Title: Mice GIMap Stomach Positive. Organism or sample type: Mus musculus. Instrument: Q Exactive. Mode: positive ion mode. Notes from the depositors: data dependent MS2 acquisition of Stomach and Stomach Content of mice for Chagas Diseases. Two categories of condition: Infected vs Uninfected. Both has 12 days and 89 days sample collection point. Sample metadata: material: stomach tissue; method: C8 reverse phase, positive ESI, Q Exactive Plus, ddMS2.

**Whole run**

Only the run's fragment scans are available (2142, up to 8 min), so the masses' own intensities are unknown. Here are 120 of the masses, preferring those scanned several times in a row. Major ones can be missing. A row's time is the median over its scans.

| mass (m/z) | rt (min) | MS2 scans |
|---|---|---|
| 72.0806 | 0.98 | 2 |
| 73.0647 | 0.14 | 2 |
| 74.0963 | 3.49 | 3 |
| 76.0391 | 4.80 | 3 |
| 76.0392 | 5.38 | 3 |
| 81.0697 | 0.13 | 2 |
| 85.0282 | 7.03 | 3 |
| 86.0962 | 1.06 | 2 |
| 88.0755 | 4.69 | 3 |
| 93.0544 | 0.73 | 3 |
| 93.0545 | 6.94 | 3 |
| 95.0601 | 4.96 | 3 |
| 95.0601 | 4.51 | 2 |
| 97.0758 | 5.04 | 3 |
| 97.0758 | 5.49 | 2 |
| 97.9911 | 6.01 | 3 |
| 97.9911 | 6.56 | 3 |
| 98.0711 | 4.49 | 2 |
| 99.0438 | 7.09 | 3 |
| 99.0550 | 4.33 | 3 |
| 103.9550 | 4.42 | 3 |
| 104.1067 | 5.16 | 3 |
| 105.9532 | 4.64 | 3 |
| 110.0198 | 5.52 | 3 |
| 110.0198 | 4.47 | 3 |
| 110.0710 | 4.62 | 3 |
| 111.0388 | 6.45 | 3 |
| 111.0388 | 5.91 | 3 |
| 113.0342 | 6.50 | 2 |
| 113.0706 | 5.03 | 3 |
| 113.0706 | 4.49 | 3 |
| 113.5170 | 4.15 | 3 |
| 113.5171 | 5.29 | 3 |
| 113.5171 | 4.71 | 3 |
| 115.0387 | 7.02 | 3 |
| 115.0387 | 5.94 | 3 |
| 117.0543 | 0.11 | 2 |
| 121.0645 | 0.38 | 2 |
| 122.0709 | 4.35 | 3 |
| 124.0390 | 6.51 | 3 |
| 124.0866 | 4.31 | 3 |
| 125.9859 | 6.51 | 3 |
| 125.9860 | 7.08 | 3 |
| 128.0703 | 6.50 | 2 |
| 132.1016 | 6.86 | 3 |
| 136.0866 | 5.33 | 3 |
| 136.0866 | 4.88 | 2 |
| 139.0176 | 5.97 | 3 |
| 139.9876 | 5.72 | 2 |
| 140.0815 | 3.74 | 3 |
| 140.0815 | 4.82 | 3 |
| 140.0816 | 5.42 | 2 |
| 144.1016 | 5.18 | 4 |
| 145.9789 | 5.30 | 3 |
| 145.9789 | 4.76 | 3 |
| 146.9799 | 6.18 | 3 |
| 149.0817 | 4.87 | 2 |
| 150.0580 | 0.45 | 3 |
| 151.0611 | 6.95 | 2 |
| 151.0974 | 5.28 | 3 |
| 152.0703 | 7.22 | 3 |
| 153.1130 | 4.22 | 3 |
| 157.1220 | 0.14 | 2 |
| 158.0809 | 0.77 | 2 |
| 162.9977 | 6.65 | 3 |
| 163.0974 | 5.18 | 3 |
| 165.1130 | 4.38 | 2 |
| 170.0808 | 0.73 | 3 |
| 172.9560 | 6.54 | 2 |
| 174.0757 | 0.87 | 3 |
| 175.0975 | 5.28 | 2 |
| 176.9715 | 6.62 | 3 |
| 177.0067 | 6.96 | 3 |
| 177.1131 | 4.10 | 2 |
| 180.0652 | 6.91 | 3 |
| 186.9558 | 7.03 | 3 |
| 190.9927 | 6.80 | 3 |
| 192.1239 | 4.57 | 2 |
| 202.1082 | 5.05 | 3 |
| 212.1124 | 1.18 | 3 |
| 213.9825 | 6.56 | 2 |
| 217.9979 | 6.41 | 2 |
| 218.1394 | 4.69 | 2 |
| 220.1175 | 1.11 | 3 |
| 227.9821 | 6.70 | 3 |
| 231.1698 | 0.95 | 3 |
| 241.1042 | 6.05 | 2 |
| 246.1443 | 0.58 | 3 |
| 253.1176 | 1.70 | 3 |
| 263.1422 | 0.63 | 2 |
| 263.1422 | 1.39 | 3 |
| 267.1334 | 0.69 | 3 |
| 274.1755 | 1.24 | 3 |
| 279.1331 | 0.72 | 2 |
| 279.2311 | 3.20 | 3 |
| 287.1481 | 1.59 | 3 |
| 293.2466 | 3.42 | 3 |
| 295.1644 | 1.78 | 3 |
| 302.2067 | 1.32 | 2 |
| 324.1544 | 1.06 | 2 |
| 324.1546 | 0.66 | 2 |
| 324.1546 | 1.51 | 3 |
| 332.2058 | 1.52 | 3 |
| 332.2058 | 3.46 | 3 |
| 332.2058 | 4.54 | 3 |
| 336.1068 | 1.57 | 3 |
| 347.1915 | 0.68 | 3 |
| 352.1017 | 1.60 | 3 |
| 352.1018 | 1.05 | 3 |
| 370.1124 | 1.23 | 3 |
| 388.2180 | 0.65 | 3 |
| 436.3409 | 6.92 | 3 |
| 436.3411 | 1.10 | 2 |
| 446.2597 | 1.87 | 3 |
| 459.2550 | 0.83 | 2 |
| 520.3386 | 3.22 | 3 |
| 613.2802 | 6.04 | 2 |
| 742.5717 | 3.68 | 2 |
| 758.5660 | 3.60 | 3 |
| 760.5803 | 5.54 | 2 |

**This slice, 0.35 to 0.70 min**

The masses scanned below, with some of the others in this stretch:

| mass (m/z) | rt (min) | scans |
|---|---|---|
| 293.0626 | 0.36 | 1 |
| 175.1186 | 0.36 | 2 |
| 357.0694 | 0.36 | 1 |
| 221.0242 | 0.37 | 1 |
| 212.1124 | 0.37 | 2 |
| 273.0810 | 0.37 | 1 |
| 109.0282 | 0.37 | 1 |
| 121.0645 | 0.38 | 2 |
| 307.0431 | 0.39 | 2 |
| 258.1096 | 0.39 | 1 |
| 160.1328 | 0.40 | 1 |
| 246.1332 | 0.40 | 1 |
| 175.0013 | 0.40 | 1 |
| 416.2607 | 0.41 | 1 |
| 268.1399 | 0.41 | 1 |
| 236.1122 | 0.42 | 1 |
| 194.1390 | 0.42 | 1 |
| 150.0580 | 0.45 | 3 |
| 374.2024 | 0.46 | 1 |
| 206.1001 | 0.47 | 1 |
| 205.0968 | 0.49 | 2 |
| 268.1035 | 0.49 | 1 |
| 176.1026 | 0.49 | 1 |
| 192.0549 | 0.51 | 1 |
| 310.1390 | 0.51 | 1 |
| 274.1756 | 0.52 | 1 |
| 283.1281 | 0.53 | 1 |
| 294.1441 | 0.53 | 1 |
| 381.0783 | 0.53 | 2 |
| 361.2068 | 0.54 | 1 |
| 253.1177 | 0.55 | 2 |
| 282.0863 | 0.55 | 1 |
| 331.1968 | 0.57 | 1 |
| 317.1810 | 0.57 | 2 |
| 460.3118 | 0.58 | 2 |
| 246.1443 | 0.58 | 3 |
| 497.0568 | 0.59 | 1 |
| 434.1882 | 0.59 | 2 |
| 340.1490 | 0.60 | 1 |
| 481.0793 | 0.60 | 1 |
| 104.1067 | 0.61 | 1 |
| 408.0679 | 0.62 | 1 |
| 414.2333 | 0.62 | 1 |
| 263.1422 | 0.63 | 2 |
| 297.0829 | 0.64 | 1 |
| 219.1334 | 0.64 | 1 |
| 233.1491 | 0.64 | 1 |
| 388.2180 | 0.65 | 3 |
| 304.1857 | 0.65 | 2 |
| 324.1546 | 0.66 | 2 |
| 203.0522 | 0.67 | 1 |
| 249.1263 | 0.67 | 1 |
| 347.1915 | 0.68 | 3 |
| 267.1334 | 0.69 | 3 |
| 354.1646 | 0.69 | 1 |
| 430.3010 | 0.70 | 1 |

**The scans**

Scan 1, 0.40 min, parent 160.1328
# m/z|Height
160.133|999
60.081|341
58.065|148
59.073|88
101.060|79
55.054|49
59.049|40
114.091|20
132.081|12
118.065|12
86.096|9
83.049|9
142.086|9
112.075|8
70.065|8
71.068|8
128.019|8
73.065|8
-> The ion is C8H18NO2+. Estimated probability 1.00.
Peak assignments:
160.133 C8H18NO2+ precursor
114.091 C6H12NO+ (loss of C2H6O)
101.060 C5H9O2+ (loss of C3H9N)
60.081 C3H10N+
59.049 C3H7O+
58.065 C3H8N+
55.054 C4H7+

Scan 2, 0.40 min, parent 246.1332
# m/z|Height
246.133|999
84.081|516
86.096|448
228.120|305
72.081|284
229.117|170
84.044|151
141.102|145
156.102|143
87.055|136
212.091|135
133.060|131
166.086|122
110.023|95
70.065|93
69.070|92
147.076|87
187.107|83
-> The ion is C11H20NO5+. This scan alone may not settle the call. Estimated probability 0.97.
Peak assignments:
246.133 C11H20NO5+ precursor
212.091 C10H14NO4+
166.086 C9H12NO2+
156.102 C8H14NO2+ (loss of C3H6O3)
110.023 C5H4NO2+
86.096 C5H12N+
84.081 C5H10N+
84.044 C4H6NO+
72.081 C4H10N+
70.065 C4H8N+
69.070 C5H9+

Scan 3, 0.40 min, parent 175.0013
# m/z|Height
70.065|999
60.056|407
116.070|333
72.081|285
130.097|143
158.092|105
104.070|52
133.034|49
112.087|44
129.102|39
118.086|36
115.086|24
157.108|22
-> No confident formula. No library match.

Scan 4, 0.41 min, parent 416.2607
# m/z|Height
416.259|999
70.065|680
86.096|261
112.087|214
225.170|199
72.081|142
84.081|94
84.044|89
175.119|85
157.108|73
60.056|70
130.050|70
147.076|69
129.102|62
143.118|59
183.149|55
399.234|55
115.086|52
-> C17H34N7O5+; most likely C17H33N7O5 as [M+H]+. No structure assigned. Estimated probability 0.99. Class: Polypeptides.
Peak assignments:
416.259 C17H34N7O5+ precursor
399.234 C17H31N6O5+ (loss of NH3)
225.170 C11H21N4O+
183.149 C10H19N2O+
175.119 C6H15N4O2+
157.108 C6H13N4O+
147.076 C5H11N2O3+
143.118 C7H15N2O+
130.050 C5H8NO3+
129.102 C6H13N2O+
115.086 C5H11N2O+
112.087 C5H10N3+
86.096 C5H12N+
84.081 C5H10N+
84.044 C4H6NO+
72.081 C4H10N+
70.065 C4H8N+
Candidates for C17H33N7O5 [M+H]+, with the chance of each:
Arg-Ile-Gln, CCC(C)C(NC(=O)C(N)CCCN=C(N)N)C(=O)NC(CCC(N)=O)C(=O)O 18%
Arg-Leu-Gln, CC(C)CC(NC(=O)C(N)CCCN=C(N)N)C(=O)NC(CCC(N)=O)C(=O)O 9%
other 73%

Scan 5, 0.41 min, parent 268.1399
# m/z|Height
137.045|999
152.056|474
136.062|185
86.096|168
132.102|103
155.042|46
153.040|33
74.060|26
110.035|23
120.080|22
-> C11H18N5O3+; most likely C11H17N5O3 as [M+H]+. No structure assigned. Estimated probability 0.88. Class: Carboxylic acids and derivatives.
Peak assignments:
152.056 C5H6N5O+
137.045 C5H5N4O+
136.062 C5H6N5+
132.102 C6H14NO2+
86.096 C5H12N+

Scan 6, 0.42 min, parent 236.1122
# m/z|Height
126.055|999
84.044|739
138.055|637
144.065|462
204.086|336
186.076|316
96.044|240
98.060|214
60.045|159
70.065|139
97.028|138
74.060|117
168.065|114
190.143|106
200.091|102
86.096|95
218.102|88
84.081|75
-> [M+H]+ of C9H17NO6; probably Methyl 2-acetamido-2-deoxy-glucopyranoside, COC1OC(CO)C(O)C(O)C1NC(C)=O or a near isomer. Estimated probability 0.82.
Peak assignments:
218.102 C9H16NO5+ (loss of H2O)
204.086 C8H14NO5+ (loss of CH4O)
200.091 C9H14NO4+ (loss of 2 H2O)
186.076 C8H12NO4+
168.065 C8H10NO3+
144.065 C6H10NO3+ (loss of C3H8O3)
138.055 C7H8NO2+
126.055 C6H8NO2+
98.060 C5H8NO+
97.028 C5H5O2+
96.044 C5H6NO+
86.096 C5H12N+
84.081 C5H10N+
84.044 C4H6NO+
74.060 C3H8NO+
70.065 C4H8N+
60.045 C2H6NO+
Candidates for C9H17NO6 [M+H]+, with the chance of each:
Methyl 2-acetamido-2-deoxy-glucopyranoside, COC1OC(CO)C(O)C(O)C1NC(C)=O 29%
COC1OC(CO)C(O)C(NC(C)=O)C1O 4%
COC1OC(C(O)CO)C(O)C1NC(C)=O 3%
other 64%

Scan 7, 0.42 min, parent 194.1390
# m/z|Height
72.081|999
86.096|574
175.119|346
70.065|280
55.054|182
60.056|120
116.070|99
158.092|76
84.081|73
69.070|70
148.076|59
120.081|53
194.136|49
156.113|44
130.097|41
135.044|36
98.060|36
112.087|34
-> Low-mass fragments fit 86.096 C5H12N+, 72.081 C4H10N+. Commonly read as 86.096 (leucine or isoleucine immonium), though other structures fit. No confident formula. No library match.

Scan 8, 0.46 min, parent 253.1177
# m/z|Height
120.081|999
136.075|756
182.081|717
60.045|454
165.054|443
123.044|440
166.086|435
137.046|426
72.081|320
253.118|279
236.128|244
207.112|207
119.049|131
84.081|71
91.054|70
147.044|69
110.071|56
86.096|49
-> [M+H]+ of C12H16N2O4; a weak lead is H-Phe-Ser-OH, NC(Cc1ccccc1)C(=O)NC(CO)C(=O)O or something close to it. Estimated probability 0.52.
Peak assignments:
253.118 C12H17N2O4+ precursor
207.112 C11H15N2O2+ (loss of CH2O2)
182.081 C9H12NO3+ (loss of C3H5NO)
166.086 C9H12NO2+ (loss of C3H5NO2)
165.054 C9H9O3+ (loss of C3H8N2O)
147.044 C9H7O2+
136.075 C8H10NO+
123.044 C7H7O2+
120.081 C8H10N+
119.049 C8H7O+
91.054 C7H7+
86.096 C5H12N+
84.081 C5H10N+
72.081 C4H10N+
60.045 C2H6NO+
Candidates for C12H16N2O4 [M+H]+, with the chance of each:
H-Phe-Ser-OH, NC(Cc1ccccc1)C(=O)NC(CO)C(=O)O 40%
CC(N)C(=O)NC(Cc1ccc(O)cc1)C(=O)O 7%
other 53%

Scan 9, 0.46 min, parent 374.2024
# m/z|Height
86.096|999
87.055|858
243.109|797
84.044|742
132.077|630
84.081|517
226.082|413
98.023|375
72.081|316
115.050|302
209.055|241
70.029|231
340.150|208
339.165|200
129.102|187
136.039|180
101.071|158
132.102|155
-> [M+H]+ of C15H27N5O6; a weak lead is Asn-Gln-Ile, CCC(C)C(NC(=O)C(CCC(N)=O)NC(=O)C(N)CC(N)=O)C(=O)O or something close to it. Estimated probability 0.51. Class: Polypeptides.
Peak assignments:
339.165 C15H23N4O5+ (loss of H2O + NH3)
243.109 C9H15N4O4+
226.082 C9H12N3O4+
136.039 C7H6NO2+
132.102 C6H14NO2+
132.077 C4H10N3O2+
129.102 C6H13N2O+
115.050 C4H7N2O2+
101.071 C4H9N2O+
98.023 C4H4NO2+
87.055 C3H7N2O+
86.096 C5H12N+
84.081 C5H10N+
84.044 C4H6NO+
72.081 C4H10N+
70.029 C3H4NO+
Candidates for C15H27N5O6 [M+H]+, with the chance of each:
Asn-Gln-Ile, CCC(C)C(NC(=O)C(CCC(N)=O)NC(=O)C(N)CC(N)=O)C(=O)O 20%
Asn-Gln-Leu, CC(C)CC(NC(=O)C(CCC(N)=O)NC(=O)C(N)CC(N)=O)C(=O)O 11%
other 69%

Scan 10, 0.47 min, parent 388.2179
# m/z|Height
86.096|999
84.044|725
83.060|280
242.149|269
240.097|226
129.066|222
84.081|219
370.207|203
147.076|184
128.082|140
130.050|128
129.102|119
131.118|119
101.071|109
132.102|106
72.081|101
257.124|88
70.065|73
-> [M+H]+ of C16H29N5O6; a weak lead is Gln-Gln-Leu, CC(C)CC(NC(=O)C(CCC(N)=O)NC(=O)C(N)CCC(N)=O)C(=O)O or something close to it. Estimated probability 0.51.
Peak assignments:
370.207 C16H28N5O5+ (loss of H2O)
257.124 C10H17N4O4+
242.149 C11H20N3O3+
240.097 C10H14N3O4+
147.076 C5H11N2O3+
132.102 C6H14NO2+
131.118 C6H15N2O+
130.050 C5H8NO3+
129.102 C6H13N2O+
129.066 C5H9N2O2+
128.082 C5H10N3O+
101.071 C4H9N2O+
86.096 C5H12N+
84.081 C5H10N+
84.044 C4H6NO+
83.060 C4H7N2+
72.081 C4H10N+
70.065 C4H8N+
Candidates for C16H29N5O6 [M+H]+, with the chance of each:
Gln-Gln-Leu, CC(C)CC(NC(=O)C(CCC(N)=O)NC(=O)C(N)CCC(N)=O)C(=O)O 43%
Gln-Gln-Ile, CCC(C)C(NC(=O)C(CCC(N)=O)NC(=O)C(N)CCC(N)=O)C(=O)O 10%
other 47%

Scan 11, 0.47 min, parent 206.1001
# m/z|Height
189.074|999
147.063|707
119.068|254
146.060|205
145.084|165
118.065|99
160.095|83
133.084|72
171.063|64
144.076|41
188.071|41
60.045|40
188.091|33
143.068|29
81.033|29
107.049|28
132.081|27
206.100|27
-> The ion is C11H13N2O2+. What was isolated is the M+1 isotope of that ion.

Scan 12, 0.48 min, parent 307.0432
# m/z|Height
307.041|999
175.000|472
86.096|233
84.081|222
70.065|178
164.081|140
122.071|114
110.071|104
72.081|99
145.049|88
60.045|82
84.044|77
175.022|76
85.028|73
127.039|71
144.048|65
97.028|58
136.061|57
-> Losses from the precursor: C5H8O4 to 175.000. Low-mass fragments fit 145.049 C6H9O4+, 136.061 C5H6N5+, 127.039 C6H7O3+, 122.071 C6H8N3+, 110.071 C5H8N3+, 97.028 C5H5O2+, 86.096 C5H12N+, 85.028 C4H5O2+, 84.081 C5H10N+, 84.044 C4H6NO+, 72.081 C4H10N+, 70.065 C4H8N+, 60.045 C2H6NO+. Commonly read as 110.071 (histidine immonium), 86.096 (leucine or isoleucine immonium), 84.081 (lysine or pipecolate immonium), though other structures fit. Ranked ion formulas (unconfirmed): C8H12N4O7P+ 0.46. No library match.

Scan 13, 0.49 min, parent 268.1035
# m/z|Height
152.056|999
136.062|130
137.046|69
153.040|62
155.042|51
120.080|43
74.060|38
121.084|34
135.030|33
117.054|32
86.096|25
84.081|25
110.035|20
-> Tentative: 2'-Deoxyguanosine (C10H13N5O4, [M+H]+), N=c1nc(O)c2ncn(C3CC(O)C(CO)O3)c2[nH]1, or a close isomer. Class: Nucleosides, nucleotides, and analogues / Purine nucleosides.
Peak assignments:
153.040 C5H5N4O2+
152.056 C5H6N5O+
135.030 C5H3N4O+
117.054 C5H9O3+
110.035 C4H4N3O+

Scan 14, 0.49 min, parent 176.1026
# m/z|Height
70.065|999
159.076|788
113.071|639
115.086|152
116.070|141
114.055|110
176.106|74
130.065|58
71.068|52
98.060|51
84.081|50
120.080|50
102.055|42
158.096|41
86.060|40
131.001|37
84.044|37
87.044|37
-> C6H13N3O3, [M+H]+: Citrulline or an isomer (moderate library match). NC(=O)NCCCC(N)C(=O)O. Class: Organic acids and derivatives / Carboxylic acids and derivatives.
Peak assignments:
159.076 C6H11N2O3+ (loss of NH3)
116.070 C5H10NO2+ (loss of CH4N2O)
115.086 C5H11N2O+ (loss of CH3NO2)
114.055 C5H8NO2+ (loss of CH6N2O)
113.071 C5H9N2O+ (loss of CH5NO2)
70.065 C4H8N+

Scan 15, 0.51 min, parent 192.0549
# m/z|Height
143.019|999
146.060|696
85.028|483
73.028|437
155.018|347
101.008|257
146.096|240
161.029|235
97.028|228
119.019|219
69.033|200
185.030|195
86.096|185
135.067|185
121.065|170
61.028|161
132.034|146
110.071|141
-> Losses from the precursor: C2H4O2 to 132.034. Low-mass fragments fit 110.071 C5H8N3+, 97.028 C5H5O2+, 85.028 C4H5O2+, 73.028 C3H5O2+, 69.033 C4H5O+, 61.028 C2H5O2+. No confident formula. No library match.

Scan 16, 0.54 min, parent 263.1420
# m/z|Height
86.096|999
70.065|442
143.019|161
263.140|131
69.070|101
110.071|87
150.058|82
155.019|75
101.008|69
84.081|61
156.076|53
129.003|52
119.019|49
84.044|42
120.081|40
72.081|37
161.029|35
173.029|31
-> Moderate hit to H-Ile-Met-OH, CCC(C)C(N)C(=O)NC(CCSC)C(=O)O; C11H22N2O3S as [M+H]+. The formula is firmer than the structure. Alternative with the same formula: Leu-met (CSCCC(NC(=O)C(N)CC(C)C)C(=O)O). (Organic acids and derivatives > Carboxylic acids and derivatives).
Peak assignments:
263.140 C11H23N2O3S+ precursor
150.058 C5H12NO2S+
120.081 C8H10N+
86.096 C5H12N+
84.081 C5H10N+
84.044 C4H6NO+
72.081 C4H10N+
70.065 C4H8N+
69.070 C5H9+

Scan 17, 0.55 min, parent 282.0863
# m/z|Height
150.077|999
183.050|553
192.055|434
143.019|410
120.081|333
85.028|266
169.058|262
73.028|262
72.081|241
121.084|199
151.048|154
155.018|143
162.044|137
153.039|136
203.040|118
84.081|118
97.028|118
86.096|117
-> Low-mass fragments fit 150.077 C6H8N5+, 120.081 C8H10N+, 97.028 C5H5O2+, 86.096 C5H12N+, 85.028 C4H5O2+, 84.081 C5H10N+, 73.028 C3H5O2+, 72.081 C4H10N+. Commonly read as 120.081 (phenylalanine immonium), though other structures fit. No confident formula. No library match.

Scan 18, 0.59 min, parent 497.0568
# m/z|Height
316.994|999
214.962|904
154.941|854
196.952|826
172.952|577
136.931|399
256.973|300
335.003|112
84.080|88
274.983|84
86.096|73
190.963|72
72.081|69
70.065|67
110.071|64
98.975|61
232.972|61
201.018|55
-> Reads as inorganic or metal-containing ion. Estimated probability 0.80.

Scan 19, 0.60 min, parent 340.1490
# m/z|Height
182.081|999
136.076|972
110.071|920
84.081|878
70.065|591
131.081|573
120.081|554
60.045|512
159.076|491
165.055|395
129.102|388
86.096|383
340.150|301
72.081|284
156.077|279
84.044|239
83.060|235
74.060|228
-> C15H22N3O6+; most likely C15H21N3O6 as [M+H]+. No structure assigned. Estimated probability 0.97.
Peak assignments:
340.150 C15H22N3O6+ precursor
182.081 C9H12NO3+
165.055 C9H9O3+
159.076 C6H11N2O3+
156.077 C6H10N3O2+
136.076 C8H10NO+
131.081 C5H11N2O2+
129.102 C6H13N2O+
120.081 C8H10N+
110.071 C5H8N3+
86.096 C5H12N+
84.081 C5H10N+
84.044 C4H6NO+
83.060 C4H7N2+
74.060 C3H8NO+
72.081 C4H10N+
70.065 C4H8N+
60.045 C2H6NO+
Candidates for C15H21N3O6 [M+H]+, with the chance of each:
Ser-Ala-Tyr, CC(NC(=O)C(N)CO)C(=O)NC(Cc1ccc(O)cc1)C(=O)O 15%
other 85%

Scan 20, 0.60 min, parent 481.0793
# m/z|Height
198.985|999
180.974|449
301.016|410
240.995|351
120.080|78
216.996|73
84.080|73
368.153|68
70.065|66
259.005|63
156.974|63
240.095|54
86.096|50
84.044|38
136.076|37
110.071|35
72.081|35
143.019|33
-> Losses from the precursor: C6H12O6 to 301.016. Low-mass fragments fit 120.080 C8H10N+, 86.096 C5H12N+, 84.080 C5H10N+, 70.065 C4H8N+. No confident formula. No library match.

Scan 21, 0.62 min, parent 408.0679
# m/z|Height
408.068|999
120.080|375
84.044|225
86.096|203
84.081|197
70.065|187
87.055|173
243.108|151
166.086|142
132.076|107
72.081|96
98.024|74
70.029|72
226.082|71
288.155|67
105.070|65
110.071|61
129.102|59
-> Low-mass fragments fit 129.102 C6H13N2O+, 120.080 C8H10N+, 110.071 C5H8N3+, 105.070 C8H9+, 98.024 C4H4NO2+, 87.055 C3H7N2O+, 86.096 C5H12N+, 84.081 C5H10N+, 84.044 C4H6NO+, 72.081 C4H10N+, 70.065 C4H8N+, 70.029 C3H4NO+. Commonly read as 120.080 (phenylalanine immonium), 110.071 (histidine immonium), 86.096 (leucine or isoleucine immonium), though other structures fit. No confident formula. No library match.

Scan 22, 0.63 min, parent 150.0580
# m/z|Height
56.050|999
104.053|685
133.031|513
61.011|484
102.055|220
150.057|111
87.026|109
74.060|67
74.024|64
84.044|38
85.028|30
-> Methionine, C5H11NO2S, [M+H]+, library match (level 2). SMILES CSCCC(N)C(=O)O Stereochemistry is not determined.
Peak assignments:
150.057 C5H12NO2S+ precursor
133.031 C5H9O2S+ (loss of NH3)
104.053 C4H10NS+ (loss of CH2O2)
102.055 C4H8NO2+ (loss of CH4S)
87.026 C4H7S+ (loss of CH5NO2)
85.028 C4H5O2+
84.044 C4H6NO+
74.060 C3H8NO+ (loss of C2H4OS)
74.024 C2H4NO2+ (loss of C3H8S)
61.011 C2H5S+ (loss of C3H7NO2)
56.050 C3H6N+ (loss of C2H6O2S)

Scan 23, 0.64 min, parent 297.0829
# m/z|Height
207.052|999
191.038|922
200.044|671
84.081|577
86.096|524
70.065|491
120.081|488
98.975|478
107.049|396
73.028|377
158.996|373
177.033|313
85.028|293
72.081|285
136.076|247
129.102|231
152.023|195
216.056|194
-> Low-mass fragments fit 136.076 C8H10NO+, 129.102 C6H13N2O+, 120.081 C8H10N+, 107.049 C7H7O+, 86.096 C5H12N+, 85.028 C4H5O2+, 84.081 C5H10N+, 73.028 C3H5O2+, 72.081 C4H10N+, 70.065 C4H8N+. Commonly read as 136.076 (tyrosine immonium), 120.081 (phenylalanine immonium), 86.096 (leucine or isoleucine immonium), though other structures fit. No confident formula. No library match.

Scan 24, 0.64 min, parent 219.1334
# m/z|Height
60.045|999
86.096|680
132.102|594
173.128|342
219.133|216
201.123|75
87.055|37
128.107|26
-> Serylleucine, C9H18N2O4, [M+H]+, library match (level 2). SMILES C(=O)(O)C(CC(C)C)NC(=O)C(N)CO Stereochemistry is not determined. Class: Carboxylic acids and derivatives.
Peak assignments:
219.133 C9H19N2O4+ precursor
201.123 C9H17N2O3+ (loss of H2O)
173.128 C8H17N2O2+ (loss of CH2O2)
132.102 C6H14NO2+ (loss of C3H5NO2)
128.107 C7H14NO+ (loss of C2H5NO3)
87.055 C3H7N2O+
86.096 C5H12N+
60.045 C2H6NO+

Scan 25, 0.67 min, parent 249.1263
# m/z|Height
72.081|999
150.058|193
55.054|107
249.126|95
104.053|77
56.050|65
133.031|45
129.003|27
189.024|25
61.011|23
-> [M+H]+ of C10H20N2O3S; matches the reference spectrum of NC(C(=O)NC(CCSC)C(=O)O)C(C)C. No standard was run, so an isomer is possible.
Peak assignments:
249.126 C10H21N2O3S+ precursor
150.058 C5H12NO2S+ (piece *NC(CCSC)C(=O)O)
133.031 C5H9O2S+ (piece *C(CCSC)C(=O)O)
104.053 C4H10NS+
72.081 C4H10N+ valine immonium
56.050 C3H6N+
55.054 C4H7+

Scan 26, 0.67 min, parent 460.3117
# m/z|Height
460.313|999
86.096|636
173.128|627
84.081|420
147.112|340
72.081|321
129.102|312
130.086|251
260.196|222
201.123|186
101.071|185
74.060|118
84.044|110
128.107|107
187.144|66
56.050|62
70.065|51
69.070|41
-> C21H42N5O6+; most likely C21H41N5O6 as [M+H]+. No structure assigned. Estimated probability 0.99.
Peak assignments:
460.313 C21H42N5O6+ precursor
260.196 C12H26N3O3+
201.123 C9H17N2O3+
187.144 C9H19N2O2+
173.128 C8H17N2O2+
147.112 C6H15N2O2+
130.086 C6H12NO2+
129.102 C6H13N2O+
128.107 C7H14NO+
101.071 C4H9N2O+
86.096 C5H12N+
84.081 C5H10N+
84.044 C4H6NO+
74.060 C3H8NO+
72.081 C4H10N+
70.065 C4H8N+
69.070 C5H9+
56.050 C3H6N+

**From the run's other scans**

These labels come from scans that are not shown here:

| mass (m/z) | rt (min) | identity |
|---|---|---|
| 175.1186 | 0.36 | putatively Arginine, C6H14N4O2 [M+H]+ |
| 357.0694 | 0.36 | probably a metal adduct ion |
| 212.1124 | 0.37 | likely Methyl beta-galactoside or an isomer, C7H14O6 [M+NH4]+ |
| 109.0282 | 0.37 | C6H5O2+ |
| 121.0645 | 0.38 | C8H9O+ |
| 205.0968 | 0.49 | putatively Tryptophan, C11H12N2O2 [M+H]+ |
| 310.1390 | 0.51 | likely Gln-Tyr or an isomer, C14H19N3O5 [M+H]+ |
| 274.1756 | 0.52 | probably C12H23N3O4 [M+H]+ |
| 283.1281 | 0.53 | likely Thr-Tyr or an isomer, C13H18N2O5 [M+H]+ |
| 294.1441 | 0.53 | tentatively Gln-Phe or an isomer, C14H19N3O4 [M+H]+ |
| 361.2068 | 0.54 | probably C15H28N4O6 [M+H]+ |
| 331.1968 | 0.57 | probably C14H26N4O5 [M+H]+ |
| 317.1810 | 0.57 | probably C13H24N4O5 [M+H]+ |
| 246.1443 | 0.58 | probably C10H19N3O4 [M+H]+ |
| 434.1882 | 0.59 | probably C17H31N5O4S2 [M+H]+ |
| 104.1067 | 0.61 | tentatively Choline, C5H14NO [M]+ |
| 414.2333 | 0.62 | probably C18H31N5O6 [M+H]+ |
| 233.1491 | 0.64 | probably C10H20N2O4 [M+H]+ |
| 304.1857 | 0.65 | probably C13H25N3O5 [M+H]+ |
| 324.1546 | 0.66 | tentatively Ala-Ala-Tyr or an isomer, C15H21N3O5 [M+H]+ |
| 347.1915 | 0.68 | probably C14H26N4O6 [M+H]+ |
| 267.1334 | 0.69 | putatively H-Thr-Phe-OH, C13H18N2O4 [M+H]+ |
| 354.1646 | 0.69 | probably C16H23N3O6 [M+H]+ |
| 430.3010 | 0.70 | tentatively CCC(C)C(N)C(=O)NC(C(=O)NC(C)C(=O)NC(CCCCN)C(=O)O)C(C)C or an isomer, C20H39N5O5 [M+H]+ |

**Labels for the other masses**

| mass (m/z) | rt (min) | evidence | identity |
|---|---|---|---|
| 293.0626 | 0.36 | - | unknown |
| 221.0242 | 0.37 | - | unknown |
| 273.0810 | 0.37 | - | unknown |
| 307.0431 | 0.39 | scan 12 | unknown |
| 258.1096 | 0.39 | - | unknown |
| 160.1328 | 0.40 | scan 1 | C8H18NO2+ |
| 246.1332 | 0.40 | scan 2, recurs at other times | probably C11H20NO5+ (perhaps background, or a peak's tail) |
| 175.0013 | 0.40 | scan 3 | unknown |
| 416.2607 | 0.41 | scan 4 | probably C17H33N7O5 [M+H]+ |
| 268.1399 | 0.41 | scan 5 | probably C11H17N5O3 [M+H]+ |
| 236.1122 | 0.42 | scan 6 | likely Methyl 2-acetamido-2-deoxy-glucopyranoside or an isomer, C9H17NO6 [M+H]+ |
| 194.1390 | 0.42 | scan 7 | unknown |
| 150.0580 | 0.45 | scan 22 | putatively Methionine, C5H11NO2S [M+H]+ |
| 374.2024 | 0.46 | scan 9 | tentatively Asn-Gln-Ile or an isomer, C15H27N5O6 [M+H]+ |
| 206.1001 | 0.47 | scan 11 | perhaps an isotope peak of C11H13N2O2+ |
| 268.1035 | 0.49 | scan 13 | tentatively 2'-Deoxyguanosine or an isomer, C10H13N5O4 [M+H]+ |
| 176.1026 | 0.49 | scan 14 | tentatively Citrulline or an isomer, C6H13N3O3 [M+H]+ |
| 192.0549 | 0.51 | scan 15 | unknown |
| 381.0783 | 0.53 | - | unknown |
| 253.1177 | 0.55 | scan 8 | tentatively H-Phe-Ser-OH or an isomer, C12H16N2O4 [M+H]+ |
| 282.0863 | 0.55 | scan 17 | unknown |
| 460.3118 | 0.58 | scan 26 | probably C21H41N5O6 [M+H]+ |
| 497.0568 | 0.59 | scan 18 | probably an inorganic or metal-containing ion |
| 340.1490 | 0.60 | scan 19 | probably C15H21N3O6 [M+H]+ |
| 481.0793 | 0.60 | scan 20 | unknown |
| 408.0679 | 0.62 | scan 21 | unknown |
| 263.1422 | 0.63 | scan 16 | tentatively H-Ile-Met-OH or an isomer, C11H22N2O3S [M+H]+ |
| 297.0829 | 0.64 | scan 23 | unknown |
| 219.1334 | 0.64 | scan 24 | putatively Serylleucine or an isomer, C9H18N2O4 [M+H]+ |
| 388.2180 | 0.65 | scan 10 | tentatively Gln-Gln-Leu or an isomer, C16H29N5O6 [M+H]+ |
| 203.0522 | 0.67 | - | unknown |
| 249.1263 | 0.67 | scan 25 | putatively CSCCC(NC(=O)C(N)C(C)C)C(=O)O, C10H20N2O3S [M+H]+ |